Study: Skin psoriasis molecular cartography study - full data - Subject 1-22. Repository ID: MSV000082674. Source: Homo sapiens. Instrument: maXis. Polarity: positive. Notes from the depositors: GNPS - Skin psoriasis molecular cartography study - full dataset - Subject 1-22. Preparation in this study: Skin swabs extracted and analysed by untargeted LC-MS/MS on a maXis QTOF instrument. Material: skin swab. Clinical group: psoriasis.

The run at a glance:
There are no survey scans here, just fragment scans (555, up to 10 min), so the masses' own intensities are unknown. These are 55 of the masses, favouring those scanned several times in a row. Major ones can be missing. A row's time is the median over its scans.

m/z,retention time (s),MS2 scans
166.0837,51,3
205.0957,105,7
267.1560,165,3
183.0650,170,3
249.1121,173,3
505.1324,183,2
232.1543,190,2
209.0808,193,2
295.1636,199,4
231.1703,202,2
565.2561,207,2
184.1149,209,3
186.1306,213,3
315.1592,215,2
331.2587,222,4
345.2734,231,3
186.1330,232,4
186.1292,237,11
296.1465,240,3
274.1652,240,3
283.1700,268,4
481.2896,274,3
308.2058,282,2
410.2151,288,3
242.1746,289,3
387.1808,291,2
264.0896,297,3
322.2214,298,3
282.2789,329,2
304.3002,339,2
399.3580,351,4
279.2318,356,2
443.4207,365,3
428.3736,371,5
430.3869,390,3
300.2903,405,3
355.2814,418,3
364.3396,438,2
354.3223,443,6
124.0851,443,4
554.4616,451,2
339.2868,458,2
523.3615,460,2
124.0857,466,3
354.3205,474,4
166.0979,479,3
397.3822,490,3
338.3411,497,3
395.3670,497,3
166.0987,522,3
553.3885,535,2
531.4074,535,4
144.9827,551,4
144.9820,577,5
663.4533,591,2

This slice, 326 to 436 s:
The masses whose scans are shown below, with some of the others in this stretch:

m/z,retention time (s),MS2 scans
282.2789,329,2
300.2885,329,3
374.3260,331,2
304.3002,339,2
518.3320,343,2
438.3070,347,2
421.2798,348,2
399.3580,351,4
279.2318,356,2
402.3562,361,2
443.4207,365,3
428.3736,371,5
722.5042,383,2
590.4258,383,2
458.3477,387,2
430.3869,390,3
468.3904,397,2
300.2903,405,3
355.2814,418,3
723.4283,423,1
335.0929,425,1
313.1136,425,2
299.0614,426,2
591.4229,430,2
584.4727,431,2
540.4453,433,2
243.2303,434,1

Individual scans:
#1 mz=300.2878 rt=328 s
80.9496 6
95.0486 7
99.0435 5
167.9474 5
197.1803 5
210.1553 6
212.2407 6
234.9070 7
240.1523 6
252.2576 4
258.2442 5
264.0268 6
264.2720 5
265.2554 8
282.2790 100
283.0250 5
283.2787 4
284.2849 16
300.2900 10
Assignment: C18H38NO2+; most likely C18H37NO2 as [M+H]+. No structure assigned. Estimated probability 0.87.
Peak formulas, by exact mass:
  95.0486 C6H7O+
  99.0435 C5H7O2+
  258.2442 C15H32NO2+ (loss of C3H6)
  282.2790 C18H36NO+ (loss of H2O)
  300.2900 precursor

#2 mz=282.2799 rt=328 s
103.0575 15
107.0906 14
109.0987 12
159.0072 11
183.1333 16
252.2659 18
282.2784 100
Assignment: Tentative composition C18H36NO+.

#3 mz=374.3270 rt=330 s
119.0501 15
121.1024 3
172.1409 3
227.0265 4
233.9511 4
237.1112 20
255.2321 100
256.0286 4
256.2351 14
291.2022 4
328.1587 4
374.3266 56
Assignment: Tentative composition C21H44NO4+. A better scan would help confirm this. Estimated probability 0.73.
Peak formulas, by exact mass:
  119.0501 C8H7O+
  255.2321 C16H31O2+
  374.3266 precursor

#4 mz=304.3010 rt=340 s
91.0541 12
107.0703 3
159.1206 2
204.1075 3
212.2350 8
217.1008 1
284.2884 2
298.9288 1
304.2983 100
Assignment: Tentative composition C21H38N+.

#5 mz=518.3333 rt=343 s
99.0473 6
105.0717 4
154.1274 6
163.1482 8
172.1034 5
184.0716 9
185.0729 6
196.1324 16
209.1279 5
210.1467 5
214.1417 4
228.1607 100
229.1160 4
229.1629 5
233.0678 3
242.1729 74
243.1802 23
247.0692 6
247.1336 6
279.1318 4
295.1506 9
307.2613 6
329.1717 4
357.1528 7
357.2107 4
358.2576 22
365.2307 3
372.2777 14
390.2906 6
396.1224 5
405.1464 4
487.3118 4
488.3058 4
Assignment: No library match. No confident formula. Precursor loses C6H10O4 to 372.2777. By mass alone: 163.1482 C12H19+.

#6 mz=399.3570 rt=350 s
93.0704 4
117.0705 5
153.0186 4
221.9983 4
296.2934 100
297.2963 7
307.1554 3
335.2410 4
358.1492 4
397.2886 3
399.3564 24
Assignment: C23H47N2O3+; most likely C23H46N2O3 as [M+H]+. No structure assigned. Estimated probability 0.87. Likely class: Carboxylic acids and derivatives.
Peak formulas, by exact mass:
  93.0704 C7H9+
  117.0705 C9H9+
  296.2934 C19H38NO+
  399.3564 precursor
Ranked candidates for C23H46N2O3 [M+H]+:
  pendecamaine, CCCCCCCCCCCCCCCC(=O)NCCC[N+](C)(C)CC(=O)[O-], p=49%
  something else, p=51%

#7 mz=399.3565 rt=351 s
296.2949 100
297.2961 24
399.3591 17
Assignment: Tentatively pendecamaine, CCCCCCCCCCCCCCCC(=O)NCCC[N+](C)(C)CC(=O)[O-] or a related isomer (C23H46N2O3, [M+H]+). Estimated probability 0.68. Likely class: Carboxylic acids and derivatives.
Peak formulas, by exact mass:
  296.2949 C19H38NO+
  399.3591 precursor

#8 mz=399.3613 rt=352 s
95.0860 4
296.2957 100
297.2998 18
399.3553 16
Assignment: Likely pendecamaine, CCCCCCCCCCCCCCCC(=O)NCCC[N+](C)(C)CC(=O)[O-] or a close isomer (C23H46N2O3, [M+H]+). Estimated probability 0.80. Likely class: Carboxylic acids and derivatives.
Peak formulas, by exact mass:
  296.2957 C19H38NO+
  399.3553 precursor

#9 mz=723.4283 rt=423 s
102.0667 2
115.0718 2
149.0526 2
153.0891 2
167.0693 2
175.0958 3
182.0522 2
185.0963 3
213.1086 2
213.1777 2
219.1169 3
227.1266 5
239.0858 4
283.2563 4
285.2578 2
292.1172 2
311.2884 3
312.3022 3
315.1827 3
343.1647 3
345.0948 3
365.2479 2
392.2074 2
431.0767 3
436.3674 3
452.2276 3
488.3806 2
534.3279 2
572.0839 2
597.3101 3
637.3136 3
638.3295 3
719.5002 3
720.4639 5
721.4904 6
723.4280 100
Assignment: Tentative composition C37H64NaO12+. This ion alone may not settle the call. Estimated probability 0.79.
Peak formulas, by exact mass:
  153.0891 C7H14NaO2+
  167.0693 C9H11O3+
  175.0958 C8H15O4+
  185.0963 C13H13O+
  213.1086 C9H18NaO4+
  219.1169 C17H15+
  239.0858 C19H11+
  285.2578 C21H33+
  365.2479 C25H33O2+
  436.3674 C29H49NaO+•
  638.3295 C31H51NaO12+•
  723.4280 precursor

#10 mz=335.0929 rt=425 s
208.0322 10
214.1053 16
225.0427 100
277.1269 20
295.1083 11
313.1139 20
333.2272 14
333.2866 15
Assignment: Reads as siloxane background ion. A better scan would help confirm this. Estimated probability 0.84.

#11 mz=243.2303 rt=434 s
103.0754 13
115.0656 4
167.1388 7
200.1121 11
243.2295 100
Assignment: Tentative composition C15H31O2+.

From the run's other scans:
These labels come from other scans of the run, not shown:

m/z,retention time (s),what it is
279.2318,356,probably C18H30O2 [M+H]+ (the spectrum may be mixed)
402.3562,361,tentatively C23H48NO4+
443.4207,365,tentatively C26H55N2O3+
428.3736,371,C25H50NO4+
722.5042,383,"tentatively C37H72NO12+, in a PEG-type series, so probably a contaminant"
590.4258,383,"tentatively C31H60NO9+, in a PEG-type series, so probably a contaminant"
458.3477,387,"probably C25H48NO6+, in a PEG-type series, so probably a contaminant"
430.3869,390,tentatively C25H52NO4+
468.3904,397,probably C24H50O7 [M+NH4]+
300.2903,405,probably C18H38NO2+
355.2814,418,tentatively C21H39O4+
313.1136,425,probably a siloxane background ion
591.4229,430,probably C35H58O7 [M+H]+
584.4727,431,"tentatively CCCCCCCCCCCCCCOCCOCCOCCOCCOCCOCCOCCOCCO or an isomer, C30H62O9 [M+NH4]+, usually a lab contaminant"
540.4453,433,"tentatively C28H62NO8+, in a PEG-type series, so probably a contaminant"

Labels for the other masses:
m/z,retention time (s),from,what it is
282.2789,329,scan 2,tentatively C18H36NO+
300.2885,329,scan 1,probably C18H37NO2 [M+H]+
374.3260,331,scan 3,tentatively C21H44NO4+
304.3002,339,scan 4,tentatively C21H38N+
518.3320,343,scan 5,unknown
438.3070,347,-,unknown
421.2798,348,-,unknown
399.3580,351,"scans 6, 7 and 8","likely pendecamaine or an isomer, C23H46N2O3 [M+H]+, usually a lab contaminant"
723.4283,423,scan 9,tentatively C37H64NaO12+
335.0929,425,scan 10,probably a siloxane background ion
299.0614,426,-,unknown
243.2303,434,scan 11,tentatively C15H31O2+